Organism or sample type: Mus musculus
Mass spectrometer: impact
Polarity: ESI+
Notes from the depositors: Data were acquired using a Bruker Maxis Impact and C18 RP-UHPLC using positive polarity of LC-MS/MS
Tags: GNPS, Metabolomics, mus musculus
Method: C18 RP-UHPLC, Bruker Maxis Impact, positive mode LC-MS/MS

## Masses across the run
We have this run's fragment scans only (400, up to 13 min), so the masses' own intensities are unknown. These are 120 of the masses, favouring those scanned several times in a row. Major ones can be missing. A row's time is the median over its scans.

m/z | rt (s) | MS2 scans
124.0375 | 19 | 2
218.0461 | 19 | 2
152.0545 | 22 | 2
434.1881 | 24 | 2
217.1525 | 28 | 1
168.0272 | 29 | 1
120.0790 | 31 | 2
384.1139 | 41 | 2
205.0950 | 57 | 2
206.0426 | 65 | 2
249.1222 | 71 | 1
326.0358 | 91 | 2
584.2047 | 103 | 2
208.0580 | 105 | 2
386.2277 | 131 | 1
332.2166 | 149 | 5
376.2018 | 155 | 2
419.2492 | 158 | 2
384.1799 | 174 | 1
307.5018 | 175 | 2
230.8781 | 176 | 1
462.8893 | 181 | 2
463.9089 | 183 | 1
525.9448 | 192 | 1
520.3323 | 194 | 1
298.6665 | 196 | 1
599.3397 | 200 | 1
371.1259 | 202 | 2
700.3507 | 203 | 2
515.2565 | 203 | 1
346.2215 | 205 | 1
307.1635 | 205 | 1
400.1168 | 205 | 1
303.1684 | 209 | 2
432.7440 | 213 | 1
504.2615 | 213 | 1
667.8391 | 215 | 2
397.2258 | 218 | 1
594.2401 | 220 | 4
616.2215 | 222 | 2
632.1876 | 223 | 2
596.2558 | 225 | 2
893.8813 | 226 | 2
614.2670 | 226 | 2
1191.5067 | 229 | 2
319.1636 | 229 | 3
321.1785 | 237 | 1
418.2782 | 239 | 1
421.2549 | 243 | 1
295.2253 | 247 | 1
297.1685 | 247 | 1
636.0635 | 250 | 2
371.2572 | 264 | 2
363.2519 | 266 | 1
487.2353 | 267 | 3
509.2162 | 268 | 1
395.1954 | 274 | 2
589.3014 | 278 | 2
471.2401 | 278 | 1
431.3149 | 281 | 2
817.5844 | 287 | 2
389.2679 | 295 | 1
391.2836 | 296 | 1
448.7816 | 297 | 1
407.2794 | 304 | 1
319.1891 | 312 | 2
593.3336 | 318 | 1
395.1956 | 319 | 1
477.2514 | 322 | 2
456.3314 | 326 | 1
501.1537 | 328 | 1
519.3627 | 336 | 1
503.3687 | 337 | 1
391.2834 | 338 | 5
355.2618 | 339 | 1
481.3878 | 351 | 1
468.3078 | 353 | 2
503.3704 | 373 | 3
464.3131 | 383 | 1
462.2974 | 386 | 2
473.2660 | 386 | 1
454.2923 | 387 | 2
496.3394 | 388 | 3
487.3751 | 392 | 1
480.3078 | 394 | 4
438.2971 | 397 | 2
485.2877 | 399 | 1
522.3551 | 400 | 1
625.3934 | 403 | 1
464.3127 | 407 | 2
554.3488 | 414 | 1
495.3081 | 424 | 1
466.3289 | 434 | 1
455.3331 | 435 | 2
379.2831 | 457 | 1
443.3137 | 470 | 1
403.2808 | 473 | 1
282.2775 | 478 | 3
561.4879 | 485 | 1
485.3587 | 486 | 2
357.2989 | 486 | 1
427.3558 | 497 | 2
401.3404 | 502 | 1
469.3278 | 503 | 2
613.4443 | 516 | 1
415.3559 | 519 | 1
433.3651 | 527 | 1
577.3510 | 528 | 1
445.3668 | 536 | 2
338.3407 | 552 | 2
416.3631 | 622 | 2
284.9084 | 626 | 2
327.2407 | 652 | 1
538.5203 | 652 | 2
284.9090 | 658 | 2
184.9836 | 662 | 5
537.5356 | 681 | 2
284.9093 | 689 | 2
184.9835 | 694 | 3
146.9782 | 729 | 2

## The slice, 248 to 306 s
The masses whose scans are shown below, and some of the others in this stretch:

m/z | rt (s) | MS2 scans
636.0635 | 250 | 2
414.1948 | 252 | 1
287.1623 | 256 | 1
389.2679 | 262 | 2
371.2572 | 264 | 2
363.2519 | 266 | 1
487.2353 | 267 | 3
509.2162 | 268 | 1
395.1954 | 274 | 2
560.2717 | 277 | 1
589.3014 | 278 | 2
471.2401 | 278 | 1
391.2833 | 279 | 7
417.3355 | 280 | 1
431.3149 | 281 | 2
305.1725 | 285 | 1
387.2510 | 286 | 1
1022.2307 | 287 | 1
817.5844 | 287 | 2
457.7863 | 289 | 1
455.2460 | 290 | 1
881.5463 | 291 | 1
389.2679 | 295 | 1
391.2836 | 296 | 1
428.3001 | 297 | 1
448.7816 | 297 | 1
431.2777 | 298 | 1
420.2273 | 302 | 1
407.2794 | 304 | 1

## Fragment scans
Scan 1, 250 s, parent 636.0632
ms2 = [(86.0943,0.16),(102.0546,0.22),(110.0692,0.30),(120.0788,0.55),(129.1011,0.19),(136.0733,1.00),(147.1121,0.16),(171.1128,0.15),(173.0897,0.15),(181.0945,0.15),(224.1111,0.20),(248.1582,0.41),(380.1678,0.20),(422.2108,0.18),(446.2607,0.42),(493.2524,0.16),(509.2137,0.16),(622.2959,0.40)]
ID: Small ions: 173.0897 C7H13N2O3+, 102.0546 C4H8NO2+. No formula scored well. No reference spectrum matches.

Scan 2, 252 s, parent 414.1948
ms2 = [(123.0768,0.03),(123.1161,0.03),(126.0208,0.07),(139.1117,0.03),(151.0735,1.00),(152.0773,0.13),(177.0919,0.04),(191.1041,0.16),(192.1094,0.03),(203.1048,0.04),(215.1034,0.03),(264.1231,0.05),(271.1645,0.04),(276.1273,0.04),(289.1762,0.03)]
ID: The ion is C20H32NO6S+. Confidence 0.97.
Assigned peaks:
  126.0208 C2H8NO3S+
  151.0735 C9H11O2+
  191.1041 C12H15O2+
  264.1231 C11H22NO4S+ loss of C9H10O2

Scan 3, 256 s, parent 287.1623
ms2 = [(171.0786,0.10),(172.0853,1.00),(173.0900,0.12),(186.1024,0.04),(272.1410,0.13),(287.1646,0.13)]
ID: Ion formula probably C18H23O3+. Much of the strong signal is not assigned to this ion.

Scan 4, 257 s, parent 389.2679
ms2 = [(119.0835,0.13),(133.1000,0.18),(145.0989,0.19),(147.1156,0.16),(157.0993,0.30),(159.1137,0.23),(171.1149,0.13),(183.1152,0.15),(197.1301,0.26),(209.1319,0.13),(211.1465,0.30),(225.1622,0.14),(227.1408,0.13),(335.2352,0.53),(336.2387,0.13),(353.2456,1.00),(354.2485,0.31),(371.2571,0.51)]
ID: Tentatively 7-Ketodeoxycholic acid, CC(CCC(=O)O)C1CCC2C3C(=O)CC4CC(O)CCC4(C)C3CC(O)C12C or a related isomer (C24H38O5, [M+H-H2O]+). Confidence 0.67. Class: Steroids and steroid derivatives.
Assigned peaks:
  119.0835 C9H11+
  133.1000 C10H13+
  145.0989 C11H13+
  147.1156 C11H15+
  157.0993 C12H13+
  171.1149 C13H15+
  183.1152 C14H15+
  197.1301 C15H17+ loss of C9H20O4
  211.1465 C16H19+ loss of C8H18O4
  225.1622 C17H21+ loss of C7H16O4
  227.1408 C16H19O+ loss of C8H18O3
  335.2352 C24H31O+ loss of 3 H2O
  353.2456 C24H33O2+ loss of 2 H2O
Ranked candidates:
  0.32 7-Ketodeoxycholic acid, CC(CCC(=O)O)C1CCC2C3C(=O)CC4CC(O)CCC4(C)C3CC(O)C12C as [M+H-H2O]+
  0.08 3,12-Diketocholanic acid, CC(CCC(=O)O)C1CCC2C3CCC4CC(=O)CCC4(C)C3CC(=O)C12C as [M+H]+
  0.60 not listed

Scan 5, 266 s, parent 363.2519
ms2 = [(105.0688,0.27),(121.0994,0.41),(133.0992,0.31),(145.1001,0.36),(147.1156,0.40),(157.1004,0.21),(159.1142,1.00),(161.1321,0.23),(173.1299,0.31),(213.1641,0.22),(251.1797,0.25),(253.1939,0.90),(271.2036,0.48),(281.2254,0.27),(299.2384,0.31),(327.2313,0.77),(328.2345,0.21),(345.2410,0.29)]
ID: Ion C22H35O4+, likely [M+H]+ of C22H34O4; structure open. Confidence 0.82. Class: Steroids and steroid derivatives.
Assigned peaks:
  105.0688 C8H9+
  121.0994 C9H13+
  133.0992 C10H13+
  145.1001 C11H13+
  147.1156 C11H15+
  157.1004 C12H13+
  159.1142 C12H15+
  173.1299 C13H17+ loss of C9H18O4
  253.1939 C19H25+
  271.2036 C19H27O+ loss of C3H8O3
  281.2254 C21H29+
  345.2410 C22H33O3+ loss of H2O
Ranked candidates:
  0.12 Dinorhyocholic acid, CC(C(=O)O)C1CCC2C3C(O)C(O)C4CC(O)CCC4(C)C3CCC12C as [M+H-H2O]+
  0.09 CC1C(=O)OC2CC3C4CCC5CC(O)C(O)CC5(C)C4CCC3(C)C21 as [M+H]+
  0.08 CC(C(=O)O)C1CCC2C3CCC4CC(O)CCC4(C)C3C(=O)CC12C as [M+H]+
  0.07 Dinoravicholic acid, CC(C(=O)O)C1C(O)CC2C3C(O)CC4CC(O)CCC4(C)C3CCC21C as [M+H-H2O]+
  0.64 not listed

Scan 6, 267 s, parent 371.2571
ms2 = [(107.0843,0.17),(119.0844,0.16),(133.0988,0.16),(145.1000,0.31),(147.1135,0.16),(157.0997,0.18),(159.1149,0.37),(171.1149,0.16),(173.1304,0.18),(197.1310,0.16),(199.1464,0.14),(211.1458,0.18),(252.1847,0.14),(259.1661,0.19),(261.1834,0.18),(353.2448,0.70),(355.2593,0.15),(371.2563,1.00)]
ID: Appears at about the same time as scan 4, and the two masses fit one molecule, C24H38O5, as [M+H-H2O]+ there and [M+H-2H2O]+ here. That would make the ion C24H35O3+.
Assigned peaks:
  107.0843 C8H11+
  119.0844 C9H11+
  133.0988 C10H13+
  145.1000 C11H13+
  157.0997 C12H13+
  159.1149 C12H15+
  171.1149 C13H15+
  173.1304 C13H17+ loss of C11H18O3
  197.1310 C15H17+ loss of C9H18O3
  199.1464 C15H19+ loss of C9H16O3
  211.1458 C16H19+ loss of C8H16O3
  252.1847 C19H24+•
  259.1661 C17H23O2+ loss of C7H12O
  261.1834 C17H25O2+ loss of C7H10O
  353.2448 C24H33O2+ loss of H2O
  371.2563 C24H35O3+ (precursor)

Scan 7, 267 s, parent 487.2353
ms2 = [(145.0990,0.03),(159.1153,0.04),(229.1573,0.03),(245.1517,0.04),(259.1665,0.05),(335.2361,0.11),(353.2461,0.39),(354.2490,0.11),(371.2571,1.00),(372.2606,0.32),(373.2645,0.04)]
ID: Ion formula probably C24H39O8S+. Confidence 0.77.
Assigned peaks:
  159.1153 C12H15+
  259.1665 C17H23O2+
  335.2361 C21H35OS+ loss of C3H4O7
  353.2461 C21H37O2S+ loss of C3H2O6
  371.2571 C21H39O3S+ loss of C3O5
Ranked candidates for C24H38O8S [M+H]+:
  0.22 CC(CCC(=O)O)C1CCC2C3C(OS(=O)(=O)O)CC4CC(=O)CCC4(C)C3CC(O)C12C
  0.03 CC(CCC(=O)O)C1CCC2C3C(O)C=C4CC(OS(=O)(=O)O)CCC4(C)C3CC(O)C12C (in silico)
  0.75 not listed

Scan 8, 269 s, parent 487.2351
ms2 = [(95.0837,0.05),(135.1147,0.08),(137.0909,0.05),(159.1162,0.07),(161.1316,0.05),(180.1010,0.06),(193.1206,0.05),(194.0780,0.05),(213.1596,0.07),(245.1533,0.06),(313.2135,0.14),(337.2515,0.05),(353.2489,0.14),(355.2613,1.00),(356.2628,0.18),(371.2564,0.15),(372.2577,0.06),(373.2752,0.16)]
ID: Ion formula probably C24H39O8S+. Confidence 0.75. Class: Steroids and steroid derivatives.
Assigned peaks:
  95.0837 C7H11+
  135.1147 C10H15+
  159.1162 C12H15+
  161.1316 C12H17+
  193.1206 C12H17O2+
  245.1533 C13H25O2S+
  313.2135 C21H29O2+
  337.2515 C21H37OS+ loss of C3H2O7
  355.2613 C21H39O2S+ loss of C3O6
  371.2564 C21H39O3S+ loss of C3O5

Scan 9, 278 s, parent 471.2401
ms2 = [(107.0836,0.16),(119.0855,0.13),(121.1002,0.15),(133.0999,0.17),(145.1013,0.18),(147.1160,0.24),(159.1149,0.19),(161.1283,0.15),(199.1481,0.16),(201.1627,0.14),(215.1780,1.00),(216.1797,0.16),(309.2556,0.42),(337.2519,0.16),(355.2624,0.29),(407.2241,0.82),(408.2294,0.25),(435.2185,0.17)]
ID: The ion is C24H39O7S+. Confidence 0.92.
Assigned peaks:
  107.0836 C8H11+
  121.1002 C9H13+
  133.0999 C10H13+
  147.1160 C11H15+
  159.1149 C12H15+
  201.1627 C15H21+
  215.1780 C16H23+
  309.2556 C23H33+
  337.2519 C21H37OS+ loss of C3H2O6
  355.2624 C21H39O2S+ loss of C3O5
Ranked candidates for C24H38O7S [M+H]+:
  0.13 CC(CCC(=O)O)C1CCC2C3CCC4CC(OS(=O)(=O)O)CCC4(C)C3CC(=O)C12C (in silico)
  0.87 not listed

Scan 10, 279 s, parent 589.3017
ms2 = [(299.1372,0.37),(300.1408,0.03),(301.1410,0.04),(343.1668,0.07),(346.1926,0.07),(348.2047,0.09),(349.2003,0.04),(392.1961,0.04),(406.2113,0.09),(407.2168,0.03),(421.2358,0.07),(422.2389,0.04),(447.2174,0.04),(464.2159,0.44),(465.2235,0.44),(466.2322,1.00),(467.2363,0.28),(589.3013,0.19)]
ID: Ion C33H41N4O6+, likely [M+H]+ of C33H40N4O6; structure open. Confidence 0.98. Class: Tetrapyrroles and derivatives.
Assigned peaks:
  299.1372 C17H19N2O3+
  343.1668 C24H23O2+
  346.1926 C15H28N3O6+
  348.2047 C22H26N3O+
  392.1961 C28H26NO+ loss of C5H15N3O5
  406.2113 C29H28NO+ loss of C4H13N3O5
  447.2174 C22H31N4O6+ loss of C11H10
  465.2235 C28H33O6+ loss of C5H8N4
  466.2322 C31H32NO3+ loss of C2H9N3O3
  589.3013 C33H41N4O6+ (precursor)
Ranked candidates for C33H40N4O6 [M+H]+:
  0.12 CC=C1C(=CC2=NC(=Cc3[nH]c(CC4NC(=O)C(CC)=C4C)c(C)c3CCC(=O)O)C(CCC(=O)O)=C2C)NC(=O)C1C (in silico)
  0.88 not listed

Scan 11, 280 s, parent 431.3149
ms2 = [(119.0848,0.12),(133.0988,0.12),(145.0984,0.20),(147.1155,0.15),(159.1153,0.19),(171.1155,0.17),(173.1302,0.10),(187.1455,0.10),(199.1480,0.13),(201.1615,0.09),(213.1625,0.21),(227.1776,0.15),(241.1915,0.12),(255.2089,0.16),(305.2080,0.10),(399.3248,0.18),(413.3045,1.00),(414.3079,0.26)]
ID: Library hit: CC(CCCC(CO)C(=O)O)C1CCC2C3C(O)CC4CC(O)CCC4(C)C3CC(O)C12C; C27H46O6; [M+H-2H2O]+.
Assigned peaks:
  119.0848 C9H11+
  133.0988 C10H13+
  147.1155 C11H15+
  159.1153 C12H15+
  171.1155 C13H15+
  173.1302 C13H17+
  187.1455 C14H19+
  201.1615 C15H21+
  213.1625 C16H21+
  227.1776 C17H23+
  241.1915 C18H25+ loss of C9H18O4
  255.2089 C19H27+ loss of C8H16O4
  305.2080 C19H29O3+ loss of C8H14O

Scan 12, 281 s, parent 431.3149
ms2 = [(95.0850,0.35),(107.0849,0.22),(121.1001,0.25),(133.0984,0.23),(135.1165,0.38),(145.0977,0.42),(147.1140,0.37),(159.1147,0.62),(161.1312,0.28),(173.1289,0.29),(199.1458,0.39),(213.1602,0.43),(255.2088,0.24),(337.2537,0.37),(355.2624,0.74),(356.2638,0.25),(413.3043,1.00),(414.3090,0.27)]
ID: The ion is C27H43O4+.

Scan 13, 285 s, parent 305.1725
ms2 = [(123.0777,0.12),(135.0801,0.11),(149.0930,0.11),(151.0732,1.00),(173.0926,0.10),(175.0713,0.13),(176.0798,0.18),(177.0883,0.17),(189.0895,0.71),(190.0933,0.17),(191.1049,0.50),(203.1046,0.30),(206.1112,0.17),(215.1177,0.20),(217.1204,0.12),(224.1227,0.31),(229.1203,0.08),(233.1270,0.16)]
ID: The ion is C18H25O4+. A better scan would help confirm this. Confidence 0.90.
Assigned peaks:
  135.0801 C9H11O+ loss of C9H14O3
  151.0732 C9H11O2+ loss of C9H14O2
  177.0883 C11H13O2+ loss of C7H12O2
  189.0895 C12H13O2+ loss of C6H12O2
  191.1049 C12H15O2+ loss of C6H10O2
  203.1046 C13H15O2+ loss of C5H10O2
  217.1204 C14H17O2+ loss of C4H8O2
  229.1203 C15H17O2+ loss of C3H8O2
Ranked candidates for C18H24O4 [M+H]+:
  0.04 CCC(C1CCc2cc(OC)ccc2C1=O)C(C)(C)C(=O)O
  0.03 CCCCCCC(=CC1=C(C)C(=O)C(C)=C(C)C1=O)C(=O)O
  0.03 CCCCC(=CC1=C(C)C(=O)C(C)=C(C)C1=O)C(=O)COC
  0.90 not listed

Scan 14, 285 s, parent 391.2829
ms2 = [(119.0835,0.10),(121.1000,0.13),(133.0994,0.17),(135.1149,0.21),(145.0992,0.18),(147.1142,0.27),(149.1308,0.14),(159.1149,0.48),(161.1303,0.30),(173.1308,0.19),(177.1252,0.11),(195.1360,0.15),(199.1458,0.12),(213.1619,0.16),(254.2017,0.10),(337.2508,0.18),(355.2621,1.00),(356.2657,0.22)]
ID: Ion C24H39O4+, likely [M+H]+ of C24H38O4; structure open. Confidence 0.81. Class: Steroids and steroid derivatives.
Assigned peaks:
  119.0835 C9H11+
  121.1000 C9H13+
  133.0994 C10H13+
  135.1149 C10H15+
  145.0992 C11H13+
  149.1308 C11H17+
  159.1149 C12H15+
  161.1303 C12H17+
  173.1308 C13H17+
  177.1252 C12H17O+
  195.1360 C12H19O2+ loss of C12H20O2
  199.1458 C15H19+ loss of C9H20O4
  213.1619 C16H21+ loss of C8H18O4
  254.2017 C19H26+•
  337.2508 C24H33O+ loss of 3 H2O
Ranked candidates:
  0.16 CC(CCC(=O)O)C1CCC2C3CC(=O)C4CC(O)CCC4(C)C3CCC12C as [M+H]+
  0.06 3beta,7beta-Dihydroxychol-5-en-24-oic Acid, CC(CCC(=O)O)C1CCC2C3C(O)C=C4CC(O)CCC4(C)C3CCC12C as [M+H]+
  0.04 Muricholic acid, CC(CCC(=O)O)C1CCC2C3C(O)C(O)C4CC(O)CCC4(C)C3CCC12C as [M+H-H2O]+
  0.04 12alpha-hydroxy-3-oxo-5beta-cholan-24-oate, CC(CCC(=O)O)C1CCC2C3CCC4CC(=O)CCC4(C)C3CC(O)C12C as [M+H]+
  0.70 not listed

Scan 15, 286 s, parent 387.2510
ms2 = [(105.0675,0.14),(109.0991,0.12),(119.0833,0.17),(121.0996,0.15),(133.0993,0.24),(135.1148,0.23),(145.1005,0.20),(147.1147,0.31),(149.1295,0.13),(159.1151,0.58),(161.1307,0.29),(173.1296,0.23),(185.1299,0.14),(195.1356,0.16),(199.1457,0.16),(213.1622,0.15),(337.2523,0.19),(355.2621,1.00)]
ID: The ion is C24H35O4+. Confidence 0.99. Class: Steroids and steroid derivatives.
Assigned peaks:
  109.0991 C8H13+
  119.0833 C9H11+
  121.0996 C9H13+
  133.0993 C10H13+
  135.1148 C10H15+
  145.1005 C11H13+
  147.1147 C11H15+
  159.1151 C12H15+
  161.1307 C12H17+
  173.1296 C13H17+
  185.1299 C14H17+
  195.1356 C12H19O2+ loss of C12H16O2
  199.1457 C15H19+ loss of C9H16O4
  213.1622 C16H21+ loss of C8H14O4

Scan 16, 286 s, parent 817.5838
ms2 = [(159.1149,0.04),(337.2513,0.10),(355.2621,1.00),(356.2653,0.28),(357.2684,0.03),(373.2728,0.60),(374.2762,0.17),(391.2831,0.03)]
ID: The ion is C48H81O10+.

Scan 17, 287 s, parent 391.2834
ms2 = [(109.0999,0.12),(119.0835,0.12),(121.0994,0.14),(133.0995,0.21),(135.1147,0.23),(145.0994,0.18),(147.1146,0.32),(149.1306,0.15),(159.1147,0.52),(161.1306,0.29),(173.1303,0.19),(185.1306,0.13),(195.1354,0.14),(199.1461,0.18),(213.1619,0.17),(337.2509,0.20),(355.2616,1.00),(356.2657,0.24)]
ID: Ion C24H39O4+, likely [M+H]+ of C24H38O4; structure open. Confidence 0.81.
Assigned peaks:
  109.0999 C8H13+
  119.0835 C9H11+
  121.0994 C9H13+
  133.0995 C10H13+
  135.1147 C10H15+
  145.0994 C11H13+
  147.1146 C11H15+
  149.1306 C11H17+
  159.1147 C12H15+
  161.1306 C12H17+
  173.1303 C13H17+
  185.1306 C14H17+
  195.1354 C12H19O2+ loss of C12H20O2
  199.1461 C15H19+ loss of C9H20O4
  213.1619 C16H21+ loss of C8H18O4
  337.2509 C24H33O+ loss of 3 H2O
  355.2616 C24H35O2+ loss of 2 H2O
Ranked candidates:
  0.16 CC(CCC(=O)O)C1CCC2C3CC(=O)C4CC(O)CCC4(C)C3CCC12C as [M+H]+
  0.06 3beta,7beta-Dihydroxychol-5-en-24-oic Acid, CC(CCC(=O)O)C1CCC2C3C(O)C=C4CC(O)CCC4(C)C3CCC12C as [M+H]+
  0.04 Muricholic acid, CC(CCC(=O)O)C1CCC2C3C(O)C(O)C4CC(O)CCC4(C)C3CCC12C as [M+H-H2O]+
  0.04 12alpha-hydroxy-3-oxo-5beta-cholan-24-oate, CC(CCC(=O)O)C1CCC2C3CCC4CC(=O)CCC4(C)C3CC(O)C12C as [M+H]+
  0.70 not listed

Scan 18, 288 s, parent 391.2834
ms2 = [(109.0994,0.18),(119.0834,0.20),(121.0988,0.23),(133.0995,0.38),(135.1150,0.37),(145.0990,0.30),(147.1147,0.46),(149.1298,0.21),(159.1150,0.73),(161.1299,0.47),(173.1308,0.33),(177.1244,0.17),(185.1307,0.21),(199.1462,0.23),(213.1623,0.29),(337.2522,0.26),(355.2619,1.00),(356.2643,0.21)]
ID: Ion C24H39O4+, likely [M+H]+ of C24H38O4; structure open. Confidence 0.81. Class: Steroids and steroid derivatives.
Assigned peaks:
  109.0994 C8H13+
  119.0834 C9H11+
  133.0995 C10H13+
  135.1150 C10H15+
  145.0990 C11H13+
  147.1147 C11H15+
  159.1150 C12H15+
  161.1299 C12H17+
  173.1308 C13H17+
  185.1307 C14H17+
  199.1462 C15H19+ loss of C9H20O4
  213.1623 C16H21+ loss of C8H18O4
  355.2619 C24H35O2+ loss of 2 H2O
Ranked candidates:
  0.16 CC(CCC(=O)O)C1CCC2C3CC(=O)C4CC(O)CCC4(C)C3CCC12C as [M+H]+
  0.06 3beta,7beta-Dihydroxychol-5-en-24-oic Acid, CC(CCC(=O)O)C1CCC2C3C(O)C=C4CC(O)CCC4(C)C3CCC12C as [M+H]+
  0.04 Muricholic acid, CC(CCC(=O)O)C1CCC2C3C(O)C(O)C4CC(O)CCC4(C)C3CCC12C as [M+H-H2O]+
  0.04 12alpha-hydroxy-3-oxo-5beta-cholan-24-oate, CC(CCC(=O)O)C1CCC2C3CCC4CC(=O)CCC4(C)C3CC(O)C12C as [M+H]+
  0.70 not listed

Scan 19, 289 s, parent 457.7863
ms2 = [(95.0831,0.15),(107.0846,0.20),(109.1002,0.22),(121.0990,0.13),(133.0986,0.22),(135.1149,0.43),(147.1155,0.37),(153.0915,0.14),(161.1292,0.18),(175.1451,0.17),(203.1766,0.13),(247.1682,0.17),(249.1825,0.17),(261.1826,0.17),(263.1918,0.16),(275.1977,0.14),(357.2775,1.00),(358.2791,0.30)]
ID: Small ions: 147.1155 C11H15+, 135.1149 C10H15+, 109.1002 C8H13+, 107.0846 C8H11+. No formula scored well. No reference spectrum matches.

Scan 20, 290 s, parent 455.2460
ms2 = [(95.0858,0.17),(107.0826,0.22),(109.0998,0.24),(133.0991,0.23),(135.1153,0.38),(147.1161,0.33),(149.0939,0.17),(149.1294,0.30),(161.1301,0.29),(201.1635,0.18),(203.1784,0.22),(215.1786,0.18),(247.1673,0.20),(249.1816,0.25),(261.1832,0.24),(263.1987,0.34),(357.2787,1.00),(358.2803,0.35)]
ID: The ion is C24H39O6S+. Confidence 0.99. Class: Steroids and steroid derivatives.
Assigned peaks:
  109.0998 C8H13+
  133.0991 C10H13+
  135.1153 C10H15+
  147.1161 C11H15+
  149.0939 C10H13O+
  161.1301 C12H17+
  203.1784 C15H23+
  215.1786 C16H23+
  247.1673 C16H23O2+
  249.1816 C16H25O2+
  261.1832 C17H25O2+ loss of C7H14O4S
  263.1987 C17H27O2+ loss of C7H12O4S

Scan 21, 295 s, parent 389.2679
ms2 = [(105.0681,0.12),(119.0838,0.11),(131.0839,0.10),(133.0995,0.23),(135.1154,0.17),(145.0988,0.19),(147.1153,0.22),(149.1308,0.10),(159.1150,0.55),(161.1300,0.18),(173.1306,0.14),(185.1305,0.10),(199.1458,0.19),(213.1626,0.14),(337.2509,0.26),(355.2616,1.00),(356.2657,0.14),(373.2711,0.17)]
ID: The ion is C24H37O4+. Confidence 0.99. Class: Steroids and steroid derivatives.
Assigned peaks:
  105.0681 C8H9+
  119.0838 C9H11+
  131.0839 C10H11+
  133.0995 C10H13+
  135.1154 C10H15+
  145.0988 C11H13+
  147.1153 C11H15+
  149.1308 C11H17+
  159.1150 C12H15+
  161.1300 C12H17+
  173.1306 C13H17+
  185.1305 C14H17+
  199.1458 C15H19+ loss of C9H18O4
  213.1626 C16H21+ loss of C8H16O4

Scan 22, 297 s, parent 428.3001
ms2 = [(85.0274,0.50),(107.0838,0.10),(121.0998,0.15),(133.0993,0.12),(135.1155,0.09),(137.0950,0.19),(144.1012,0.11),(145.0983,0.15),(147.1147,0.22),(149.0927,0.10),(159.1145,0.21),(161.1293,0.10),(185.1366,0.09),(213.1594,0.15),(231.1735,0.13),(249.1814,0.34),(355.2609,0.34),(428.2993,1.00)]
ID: [M+H]+ of CAR 16:2;O2, C23H41NO6 (rule-based lipid annotation). Only the carbons, unsaturation and extra oxygens of the chain are known.
Assigned peaks:
  85.0274 C4H5O2+
  107.0838 C8H11+
  121.0998 C9H13+
  133.0993 C10H13+
  135.1155 C10H15+
  137.0950 C9H13O+
  144.1012 C7H14NO2+
  147.1147 C11H15+
  159.1145 C12H15+
  231.1735 C16H23O+
  249.1814 C16H25O2+ loss of C7H17NO4
  428.2993 C23H42NO6+ (precursor)

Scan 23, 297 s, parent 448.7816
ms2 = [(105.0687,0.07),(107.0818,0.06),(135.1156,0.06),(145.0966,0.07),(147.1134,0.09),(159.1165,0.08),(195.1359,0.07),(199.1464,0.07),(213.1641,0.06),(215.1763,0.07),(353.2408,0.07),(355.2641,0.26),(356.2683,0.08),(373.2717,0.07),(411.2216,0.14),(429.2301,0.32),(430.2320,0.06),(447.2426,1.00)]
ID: Small ions: 135.1156 C10H15+, 105.0687 C8H9+. No formula scored well. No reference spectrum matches.

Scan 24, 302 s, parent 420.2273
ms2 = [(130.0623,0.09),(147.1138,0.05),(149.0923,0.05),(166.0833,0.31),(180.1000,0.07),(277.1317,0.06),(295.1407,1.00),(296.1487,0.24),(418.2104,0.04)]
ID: Ion formula probably C25H30N3O3+. Confidence 0.61.
Assigned peaks:
  180.1000 C10H14NO2+
  277.1317 C18H17N2O+ loss of C7H13NO2
  295.1407 C18H19N2O2+ loss of C7H11NO
  296.1487 C18H20N2O2+•

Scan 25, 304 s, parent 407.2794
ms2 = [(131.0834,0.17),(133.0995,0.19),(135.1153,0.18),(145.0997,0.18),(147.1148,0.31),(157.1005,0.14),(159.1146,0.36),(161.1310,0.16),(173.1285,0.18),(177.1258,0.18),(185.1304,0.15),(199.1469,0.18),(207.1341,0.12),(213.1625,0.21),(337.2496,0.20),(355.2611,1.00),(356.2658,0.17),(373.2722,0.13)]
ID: The ion is C24H39O5+. Confidence 1.00. Class: Steroids and steroid derivatives.
Assigned peaks:
  131.0834 C10H11+
  133.0995 C10H13+
  135.1153 C10H15+
  145.0997 C11H13+
  147.1148 C11H15+
  157.1005 C12H13+
  159.1146 C12H15+
  161.1310 C12H17+
  177.1258 C12H17O+
  185.1304 C14H17+
  199.1469 C15H19+
  213.1625 C16H21+ loss of C8H18O5

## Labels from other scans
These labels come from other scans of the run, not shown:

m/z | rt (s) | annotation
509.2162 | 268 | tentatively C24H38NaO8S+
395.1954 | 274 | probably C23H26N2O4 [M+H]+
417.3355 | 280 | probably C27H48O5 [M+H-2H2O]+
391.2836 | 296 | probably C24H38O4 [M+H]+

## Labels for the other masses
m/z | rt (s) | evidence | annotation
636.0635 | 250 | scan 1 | not assigned
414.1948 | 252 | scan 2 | C20H32NO6S+
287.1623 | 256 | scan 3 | tentatively C18H23O3+ (the spectrum may be mixed)
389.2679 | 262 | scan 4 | tentatively 7-Ketodeoxycholic acid or an isomer, C24H38O5 [M+H-H2O]+
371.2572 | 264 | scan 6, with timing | probably [M+H-2H2O]+ of the molecule that gives 389.2679 (tentatively 7-Ketodeoxycholic acid or an isomer)
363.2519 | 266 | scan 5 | probably C22H34O4 [M+H]+
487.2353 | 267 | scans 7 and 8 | tentatively C24H39O8S+
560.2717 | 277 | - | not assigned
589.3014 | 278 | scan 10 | probably C33H40N4O6 [M+H]+
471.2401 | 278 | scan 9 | C24H39O7S+
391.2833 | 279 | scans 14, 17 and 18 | probably C24H38O4 [M+H]+
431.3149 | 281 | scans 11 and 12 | putatively CC(CCCC(CO)C(=O)O)C1CCC2C3C(O)CC4CC(O)CCC4(C)C3CC(O)C12C, C27H46O6 [M+H-2H2O]+
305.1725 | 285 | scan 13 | probably C18H25O4+
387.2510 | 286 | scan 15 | C24H35O4+
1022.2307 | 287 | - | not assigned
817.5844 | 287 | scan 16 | probably C48H81O10+
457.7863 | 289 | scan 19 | not assigned
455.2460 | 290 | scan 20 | C24H39O6S+
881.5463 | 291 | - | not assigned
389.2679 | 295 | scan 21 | C24H37O4+
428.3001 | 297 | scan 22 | CAR 16:2;O2, C23H41NO6 [M+H]+
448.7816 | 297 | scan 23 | not assigned
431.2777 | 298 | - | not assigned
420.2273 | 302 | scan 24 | tentatively C25H30N3O3+
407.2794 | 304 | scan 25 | C24H39O5+

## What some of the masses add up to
- At 262 s, 2 masses probably come from one molecule, tentatively 7-Ketodeoxycholic acid or an isomer (C24H38O5): 389.2679 [M+H-H2O]+ and 371.2572 [M+H-2H2O]+.